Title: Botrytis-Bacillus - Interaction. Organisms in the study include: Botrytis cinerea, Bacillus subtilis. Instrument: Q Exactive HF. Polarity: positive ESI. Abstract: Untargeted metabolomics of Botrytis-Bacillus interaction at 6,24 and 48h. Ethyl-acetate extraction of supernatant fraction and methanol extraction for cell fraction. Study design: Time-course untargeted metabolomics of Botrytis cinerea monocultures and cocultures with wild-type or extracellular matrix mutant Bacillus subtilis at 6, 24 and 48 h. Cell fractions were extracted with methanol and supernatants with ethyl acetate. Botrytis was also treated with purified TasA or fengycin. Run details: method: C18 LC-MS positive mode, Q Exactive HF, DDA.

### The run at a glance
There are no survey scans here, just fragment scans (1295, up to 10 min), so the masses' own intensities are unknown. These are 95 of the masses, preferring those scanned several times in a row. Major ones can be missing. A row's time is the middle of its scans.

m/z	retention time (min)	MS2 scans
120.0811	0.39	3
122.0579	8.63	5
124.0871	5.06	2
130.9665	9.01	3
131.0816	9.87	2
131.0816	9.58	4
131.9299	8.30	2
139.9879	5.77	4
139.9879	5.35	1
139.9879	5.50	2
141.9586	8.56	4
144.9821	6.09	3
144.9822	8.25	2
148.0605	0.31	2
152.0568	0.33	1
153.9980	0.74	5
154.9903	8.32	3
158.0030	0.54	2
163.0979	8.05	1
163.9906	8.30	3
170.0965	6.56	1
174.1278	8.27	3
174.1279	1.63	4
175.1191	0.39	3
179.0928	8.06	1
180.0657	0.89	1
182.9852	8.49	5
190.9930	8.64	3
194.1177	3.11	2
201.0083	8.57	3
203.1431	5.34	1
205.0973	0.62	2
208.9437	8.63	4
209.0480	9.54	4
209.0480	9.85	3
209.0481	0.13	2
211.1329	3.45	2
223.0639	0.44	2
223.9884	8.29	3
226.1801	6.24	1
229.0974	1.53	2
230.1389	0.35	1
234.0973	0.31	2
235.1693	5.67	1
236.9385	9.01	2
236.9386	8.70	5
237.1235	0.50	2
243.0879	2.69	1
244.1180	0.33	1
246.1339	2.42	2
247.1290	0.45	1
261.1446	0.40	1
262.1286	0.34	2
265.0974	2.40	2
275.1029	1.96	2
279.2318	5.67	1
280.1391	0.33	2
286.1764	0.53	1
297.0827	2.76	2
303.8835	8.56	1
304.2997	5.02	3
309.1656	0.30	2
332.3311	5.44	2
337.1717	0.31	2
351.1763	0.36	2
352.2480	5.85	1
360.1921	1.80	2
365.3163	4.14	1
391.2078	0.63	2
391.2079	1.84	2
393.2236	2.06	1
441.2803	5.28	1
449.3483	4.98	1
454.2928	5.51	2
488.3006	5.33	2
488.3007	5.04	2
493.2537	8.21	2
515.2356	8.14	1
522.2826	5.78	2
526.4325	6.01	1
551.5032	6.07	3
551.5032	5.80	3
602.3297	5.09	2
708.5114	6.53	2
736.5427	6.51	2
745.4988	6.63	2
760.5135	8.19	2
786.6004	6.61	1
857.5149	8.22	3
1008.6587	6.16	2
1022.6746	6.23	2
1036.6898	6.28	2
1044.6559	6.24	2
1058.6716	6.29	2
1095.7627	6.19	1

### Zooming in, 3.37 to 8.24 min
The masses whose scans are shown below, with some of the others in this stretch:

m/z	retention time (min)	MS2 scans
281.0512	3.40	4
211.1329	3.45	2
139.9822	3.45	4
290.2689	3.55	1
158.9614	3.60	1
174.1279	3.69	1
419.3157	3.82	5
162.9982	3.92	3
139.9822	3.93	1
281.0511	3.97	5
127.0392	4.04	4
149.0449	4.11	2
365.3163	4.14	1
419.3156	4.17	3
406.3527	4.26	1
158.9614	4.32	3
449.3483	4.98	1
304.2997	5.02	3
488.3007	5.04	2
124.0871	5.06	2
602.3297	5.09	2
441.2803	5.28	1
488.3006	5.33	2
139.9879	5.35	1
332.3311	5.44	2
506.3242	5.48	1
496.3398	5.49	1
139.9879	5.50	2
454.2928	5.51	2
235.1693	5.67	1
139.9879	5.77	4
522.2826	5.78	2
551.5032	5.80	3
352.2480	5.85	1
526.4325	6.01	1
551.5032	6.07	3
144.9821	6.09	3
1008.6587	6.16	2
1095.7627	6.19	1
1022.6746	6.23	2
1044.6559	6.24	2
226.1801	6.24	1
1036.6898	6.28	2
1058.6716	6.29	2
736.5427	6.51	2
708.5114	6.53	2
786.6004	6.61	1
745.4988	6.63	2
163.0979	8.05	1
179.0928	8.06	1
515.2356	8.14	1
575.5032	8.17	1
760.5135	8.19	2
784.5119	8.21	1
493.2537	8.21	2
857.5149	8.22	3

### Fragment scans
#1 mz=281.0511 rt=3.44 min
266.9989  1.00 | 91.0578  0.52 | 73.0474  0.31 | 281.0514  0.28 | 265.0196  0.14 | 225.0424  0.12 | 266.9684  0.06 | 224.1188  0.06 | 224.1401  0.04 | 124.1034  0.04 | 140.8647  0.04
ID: Likely siloxane background ion. (p = 0.95)

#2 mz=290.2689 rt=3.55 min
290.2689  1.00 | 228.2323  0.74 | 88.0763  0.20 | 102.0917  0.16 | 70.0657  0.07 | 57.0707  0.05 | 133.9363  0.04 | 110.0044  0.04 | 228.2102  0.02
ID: [M+H]+ of C16H35NO3; a weak lead is 2-[decyl-[2-(2-hydroxyethoxy)ethyl]amino]ethanol, CCCCCCCCCCN(CCO)CCOCCO or something close to it. (p = 0.69). Class: Organonitrogen compounds.
Peaks:
  57.0707 = C4H9+
  70.0657 = C4H8N+
  88.0763 = C4H10NO+
  102.0917 = C5H12NO+ (C11H24O2 lost)
  228.2323 = C14H30NO+ (C2H6O2 lost)
  290.2689 = precursor

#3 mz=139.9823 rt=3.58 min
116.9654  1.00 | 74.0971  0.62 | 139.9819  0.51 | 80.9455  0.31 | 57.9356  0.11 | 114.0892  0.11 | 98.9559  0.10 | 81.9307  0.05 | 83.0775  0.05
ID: Likely inorganic or metal-containing ion. (p = 0.80)

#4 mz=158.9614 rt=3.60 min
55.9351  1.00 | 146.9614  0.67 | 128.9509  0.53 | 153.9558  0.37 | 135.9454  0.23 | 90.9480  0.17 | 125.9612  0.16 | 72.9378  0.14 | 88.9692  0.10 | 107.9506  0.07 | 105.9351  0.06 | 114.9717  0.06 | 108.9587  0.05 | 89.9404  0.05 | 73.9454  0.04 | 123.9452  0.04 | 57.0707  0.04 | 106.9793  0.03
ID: Likely salt cluster ion. (p = 0.80)

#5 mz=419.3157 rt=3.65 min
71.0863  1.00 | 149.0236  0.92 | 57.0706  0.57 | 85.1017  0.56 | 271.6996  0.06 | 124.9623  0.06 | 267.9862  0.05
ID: Likely formula C26H42O4 ([M+H]+, ion C26H43O4+). (p = 0.98). Class: Benzene and substituted derivatives.
Peaks:
  57.0706 = C4H9+
  71.0863 = C5H11+
  85.1017 = C6H13+
  149.0236 = C8H5O3+

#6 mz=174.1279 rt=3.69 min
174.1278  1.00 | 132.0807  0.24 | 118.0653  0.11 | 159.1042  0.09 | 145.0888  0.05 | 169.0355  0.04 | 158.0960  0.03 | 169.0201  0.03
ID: [M+H]+ of C12H15N; best candidate, uncertain: 2,2,4-Trimethyl-1,2-dihydroquinoline, CC1=CC(C)(C)Nc2ccccc21. (p = 0.66). Class: Quinolines and derivatives.
Ranked candidates for C12H15N [M+H]+:
  0.66 2,2,4-Trimethyl-1,2-dihydroquinoline, CC1=CC(C)(C)Nc2ccccc21
  0.34 something else
Peaks:
  118.0653 = C8H8N+ (C4H8 lost)
  132.0807 = C9H10N+ (C3H6 lost)
  145.0888 = C10H11N+•
  158.0960 = C11H12N+ (CH4 lost)
  159.1042 = C11H13N+•
  174.1278 = precursor

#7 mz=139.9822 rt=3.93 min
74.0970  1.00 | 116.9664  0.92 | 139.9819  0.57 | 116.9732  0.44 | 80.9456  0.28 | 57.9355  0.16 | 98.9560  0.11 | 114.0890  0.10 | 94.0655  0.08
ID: Likely inorganic or metal-containing ion. (p = 0.80)

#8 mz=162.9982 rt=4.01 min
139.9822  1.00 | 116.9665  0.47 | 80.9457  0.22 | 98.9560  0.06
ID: Likely inorganic or metal-containing ion. (p = 0.80)

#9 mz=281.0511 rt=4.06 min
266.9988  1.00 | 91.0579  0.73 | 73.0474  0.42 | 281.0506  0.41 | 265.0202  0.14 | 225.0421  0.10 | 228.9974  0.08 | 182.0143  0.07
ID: Likely siloxane background ion. (p = 0.95)

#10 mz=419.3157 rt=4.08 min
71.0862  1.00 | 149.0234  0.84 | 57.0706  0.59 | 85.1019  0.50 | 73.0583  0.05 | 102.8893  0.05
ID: Likely formula C26H42O4 ([M+H]+, ion C26H43O4+). (p = 0.98). Class: Benzene and substituted derivatives.
Peaks:
  57.0706 = C4H9+
  71.0862 = C5H11+
  85.1019 = C6H13+
  149.0234 = C8H5O3+

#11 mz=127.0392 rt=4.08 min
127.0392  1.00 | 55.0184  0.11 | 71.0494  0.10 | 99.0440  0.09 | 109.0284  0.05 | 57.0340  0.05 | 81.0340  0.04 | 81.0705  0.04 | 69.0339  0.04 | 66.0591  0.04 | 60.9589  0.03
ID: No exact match. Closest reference: 4-Methylcatechol, Cc1ccc(O)c(O)c1 ([M+H]+ 125.0597), shifted by +1.9793 (+O -CH2). 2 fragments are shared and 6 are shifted. Ion C6H7O3+, neutral C6H6O3. The formula is firmer than the structure.
Peaks:
  55.0184 = C3H3O+ (C3H4O2 lost)
  57.0340 = C3H5O+ (C3H2O2 lost)
  69.0339 = C4H5O+ (C2H2O2 lost)
  71.0494 = C4H7O+ (C2O2 lost)
  81.0340 = C5H5O+ (CH2O2 lost)
  99.0440 = C5H7O2+ (CO lost)
  109.0284 = C6H5O2+ (H2O lost)
  127.0392 = precursor

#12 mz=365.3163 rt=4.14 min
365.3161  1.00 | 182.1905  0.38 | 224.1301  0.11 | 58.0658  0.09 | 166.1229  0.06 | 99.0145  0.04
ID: Likely formula C22H40N2O2 ([M+H]+, ion C22H41N2O2+). (p = 0.75).
Ranked candidates for C22H40N2O2 [M+H]+:
  0.40 CC1(C)CC2(CC(C)(C)N1)OC1(CCCCCCCCCCC1)NC2=O
  0.18 CCCCCCCCC1CC2(C1)NC(=O)C1(CC(C)(C)NC(C)(C)C1)O2
  0.17 N',N'-dicyclohexyldecanediamide, NC(=O)CCCCCCCCC(=O)N(C1CCCCC1)C1CCCCC1
  0.25 something else
Peaks:
  58.0658 = C3H8N+
  166.1229 = C10H16NO+ (C12H25NO lost)
  182.1905 = C12H24N+ (C10H17NO2 lost)
  365.3161 = precursor

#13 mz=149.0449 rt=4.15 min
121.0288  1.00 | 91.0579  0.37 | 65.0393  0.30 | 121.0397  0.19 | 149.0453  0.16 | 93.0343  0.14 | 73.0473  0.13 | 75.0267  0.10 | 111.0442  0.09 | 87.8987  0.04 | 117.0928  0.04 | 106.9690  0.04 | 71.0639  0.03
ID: Low-mass fragments fit 111.0442 C6H7O2+.

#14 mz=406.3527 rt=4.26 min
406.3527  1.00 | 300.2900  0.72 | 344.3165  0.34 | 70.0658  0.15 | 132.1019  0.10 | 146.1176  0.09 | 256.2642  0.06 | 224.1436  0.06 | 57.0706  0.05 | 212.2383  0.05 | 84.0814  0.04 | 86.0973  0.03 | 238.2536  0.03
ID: Ion formula C22H48NO5+; adduct and structure open. (p = 0.98). Class: Organonitrogen compounds.
Peaks:
  57.0706 = C4H9+
  70.0658 = C4H8N+
  84.0814 = C5H10N+
  86.0973 = C5H12N+
  132.1019 = C6H14NO2+
  146.1176 = C7H16NO2+
  212.2383 = C14H30N+ (C8H18O5 lost)
  256.2642 = C16H34NO+ (C6H14O4 lost)
  300.2900 = C18H38NO2+ (C4H10O3 lost)
  344.3165 = C20H42NO3+ (C2H6O2 lost)
  406.3527 = precursor

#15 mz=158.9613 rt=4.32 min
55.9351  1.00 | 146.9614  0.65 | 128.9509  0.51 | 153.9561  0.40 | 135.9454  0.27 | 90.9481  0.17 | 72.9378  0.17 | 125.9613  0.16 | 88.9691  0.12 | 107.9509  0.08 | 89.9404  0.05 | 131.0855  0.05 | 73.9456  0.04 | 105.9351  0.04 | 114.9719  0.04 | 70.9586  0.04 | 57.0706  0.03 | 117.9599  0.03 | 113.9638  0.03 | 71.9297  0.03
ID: Likely salt cluster ion. (p = 0.80)

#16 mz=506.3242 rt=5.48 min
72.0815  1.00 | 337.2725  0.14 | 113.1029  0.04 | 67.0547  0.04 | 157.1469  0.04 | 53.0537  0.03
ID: Likely formula C25H48NO7P ([M+H]+, ion C25H49NO7P+). (p = 0.98). Class: Glycerophospholipids.
Ranked candidates for C25H48NO7P [M+H]+:
  0.23 CCCCCC=CCC=CCCCCCCCC(=O)OC(CO)COP(=O)(O)OCCN(C)C
  0.16 CCCCCC=CCC=CCCCCCCCC(=O)OCC(O)COP(=O)(O)OCCN(C)C (in silico)
  0.61 something else
Peaks:
  72.0815 = C4H10N+

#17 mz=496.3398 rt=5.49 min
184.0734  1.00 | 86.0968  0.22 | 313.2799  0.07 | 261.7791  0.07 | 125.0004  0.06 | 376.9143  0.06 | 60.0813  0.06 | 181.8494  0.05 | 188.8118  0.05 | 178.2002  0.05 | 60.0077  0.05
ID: Ion formula C24H51NO7P+; adduct and structure open. (p = 1.00). Class: Glycerophospholipids.
Peaks:
  60.0077 = CH2NO2+
  60.0813 = C3H10N+
  86.0968 = C5H12N+
  125.0004 = C2H6O4P+
  184.0734 = C5H15NO4P+

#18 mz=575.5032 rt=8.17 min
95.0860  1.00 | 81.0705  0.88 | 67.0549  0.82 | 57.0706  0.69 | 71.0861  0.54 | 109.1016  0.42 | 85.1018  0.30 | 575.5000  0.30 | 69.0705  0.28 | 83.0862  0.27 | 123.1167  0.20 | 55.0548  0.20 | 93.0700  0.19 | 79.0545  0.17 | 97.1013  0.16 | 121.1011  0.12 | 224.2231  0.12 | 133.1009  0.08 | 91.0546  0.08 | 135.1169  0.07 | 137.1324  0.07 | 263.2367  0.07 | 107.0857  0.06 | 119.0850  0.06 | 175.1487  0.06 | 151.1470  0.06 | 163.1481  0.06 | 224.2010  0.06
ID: Ion formula C37H67O4+; adduct and structure open. (p = 1.00). Class: Glycerolipids.
Peaks:
  55.0548 = C4H7+
  57.0706 = C4H9+
  67.0549 = C5H7+
  69.0705 = C5H9+
  71.0861 = C5H11+
  79.0545 = C6H7+
  81.0705 = C6H9+
  83.0862 = C6H11+
  85.1018 = C6H13+
  91.0546 = C7H7+
  93.0700 = C7H9+
  95.0860 = C7H11+
  97.1013 = C7H13+
  107.0857 = C8H11+
  109.1016 = C8H13+
  119.0850 = C9H11+
  121.1011 = C9H13+
  123.1167 = C9H15+
  133.1009 = C10H13+
  135.1169 = C10H15+
  137.1324 = C10H17+
  163.1481 = C12H19+
  175.1487 = C13H19+
  263.2367 = C18H31O+
  575.5000 = precursor

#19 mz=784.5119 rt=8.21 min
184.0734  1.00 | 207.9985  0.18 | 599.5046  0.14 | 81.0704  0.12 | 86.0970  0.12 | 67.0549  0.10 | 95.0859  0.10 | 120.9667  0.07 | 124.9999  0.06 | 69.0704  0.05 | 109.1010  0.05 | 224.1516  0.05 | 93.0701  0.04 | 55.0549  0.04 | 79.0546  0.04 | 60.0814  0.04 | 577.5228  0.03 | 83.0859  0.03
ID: Likely formula C42H74NO10P ([M+H]+, ion C42H75NO10P+). (p = 0.92). Class: Glycerophospholipids.
Peaks:
  67.0549 = C5H7+
  69.0704 = C5H9+
  81.0704 = C6H9+
  86.0970 = C5H12N+
  93.0701 = C7H9+
  95.0859 = C7H11+
  109.1010 = C8H13+
  124.9999 = C2H6O4P+
  184.0734 = C5H15NO4P+
  599.5046 = C39H67O4+ (C3H8NO6P lost)

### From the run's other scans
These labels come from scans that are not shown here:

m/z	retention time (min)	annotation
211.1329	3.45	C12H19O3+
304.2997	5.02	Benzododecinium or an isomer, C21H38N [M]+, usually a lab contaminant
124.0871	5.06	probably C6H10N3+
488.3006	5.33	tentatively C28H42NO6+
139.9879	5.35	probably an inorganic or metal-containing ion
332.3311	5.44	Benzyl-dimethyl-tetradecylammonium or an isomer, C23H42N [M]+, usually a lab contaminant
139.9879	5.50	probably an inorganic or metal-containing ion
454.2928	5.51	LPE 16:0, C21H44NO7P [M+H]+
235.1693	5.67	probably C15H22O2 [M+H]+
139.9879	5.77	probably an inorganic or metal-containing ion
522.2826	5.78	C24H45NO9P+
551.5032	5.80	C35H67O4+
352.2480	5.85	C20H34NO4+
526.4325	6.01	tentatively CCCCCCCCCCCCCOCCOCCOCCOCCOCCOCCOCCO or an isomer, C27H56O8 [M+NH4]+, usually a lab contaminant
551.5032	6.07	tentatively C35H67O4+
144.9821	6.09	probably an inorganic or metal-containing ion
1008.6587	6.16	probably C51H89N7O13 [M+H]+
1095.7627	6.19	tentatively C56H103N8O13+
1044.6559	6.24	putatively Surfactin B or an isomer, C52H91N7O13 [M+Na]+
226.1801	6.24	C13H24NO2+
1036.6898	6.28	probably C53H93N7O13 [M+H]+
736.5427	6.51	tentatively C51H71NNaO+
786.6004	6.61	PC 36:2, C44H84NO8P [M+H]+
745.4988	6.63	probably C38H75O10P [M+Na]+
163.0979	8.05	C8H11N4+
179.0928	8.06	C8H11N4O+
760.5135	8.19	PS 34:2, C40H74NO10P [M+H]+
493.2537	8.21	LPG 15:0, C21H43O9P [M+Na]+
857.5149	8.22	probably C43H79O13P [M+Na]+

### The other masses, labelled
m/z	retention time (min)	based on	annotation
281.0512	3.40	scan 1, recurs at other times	probably a siloxane background ion (perhaps background, or a peak's tail)
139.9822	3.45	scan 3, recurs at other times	probably an inorganic or metal-containing ion (perhaps background, or a peak's tail)
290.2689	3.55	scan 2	tentatively 2-[decyl-[2-(2-hydroxyethoxy)ethyl]amino]ethanol or an isomer, C16H35NO3 [M+H]+, usually a lab contaminant
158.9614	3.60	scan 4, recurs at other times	probably a salt cluster ion (perhaps background, or a peak's tail)
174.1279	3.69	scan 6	tentatively 2,2,4-Trimethyl-1,2-dihydroquinoline, C12H15N [M+H]+, usually a lab contaminant
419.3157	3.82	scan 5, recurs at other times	probably C26H42O4 [M+H]+ (perhaps background, or a peak's tail)
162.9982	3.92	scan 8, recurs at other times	probably an inorganic or metal-containing ion (perhaps background, or a peak's tail)
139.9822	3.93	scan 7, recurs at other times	probably an inorganic or metal-containing ion (perhaps background, or a peak's tail)
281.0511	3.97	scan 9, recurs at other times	probably a siloxane background ion (perhaps background, or a peak's tail)
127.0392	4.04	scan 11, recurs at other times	probably C6H6O3 [M+H]+ (perhaps background, or a peak's tail)
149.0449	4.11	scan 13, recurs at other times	unassigned (perhaps background, or a peak's tail)
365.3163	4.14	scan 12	probably C22H40N2O2 [M+H]+
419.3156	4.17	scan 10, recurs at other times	probably C26H42O4 [M+H]+ (perhaps background, or a peak's tail)
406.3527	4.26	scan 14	C22H48NO5+
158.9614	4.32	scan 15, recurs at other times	probably a salt cluster ion (perhaps background, or a peak's tail)
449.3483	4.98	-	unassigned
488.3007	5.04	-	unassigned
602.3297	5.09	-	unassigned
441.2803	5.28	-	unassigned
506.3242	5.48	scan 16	probably C25H48NO7P [M+H]+
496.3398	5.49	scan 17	C24H51NO7P+
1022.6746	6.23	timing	probably [M+H]+ of the molecule that gives 1044.6559 (putatively Surfactin B or an isomer)
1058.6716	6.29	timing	probably [M+Na]+ of the molecule that gives 1036.6898 (C53H93N7O13)
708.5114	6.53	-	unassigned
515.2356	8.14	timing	probably [M+2Na-H]+ of the molecule that gives 493.2537 (LPG 15:0)
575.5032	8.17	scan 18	C37H67O4+
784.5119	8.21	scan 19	probably C42H74NO10P [M+H]+

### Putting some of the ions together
- At 6.24 min, 2 masses probably come from one molecule, putatively Surfactin B or an isomer (C52H91N7O13): 1044.6559 [M+Na]+ and 1022.6746 [M+H]+.
- At 6.28 min, 2 masses probably come from one molecule, C53H93N7O13: 1036.6898 [M+H]+ and 1058.6716 [M+Na]+.
- At 8.21 min, 2 masses probably come from one molecule, LPG 15:0 (C21H43O9P): 493.2537 [M+Na]+ and 515.2356 [M+2Na-H]+.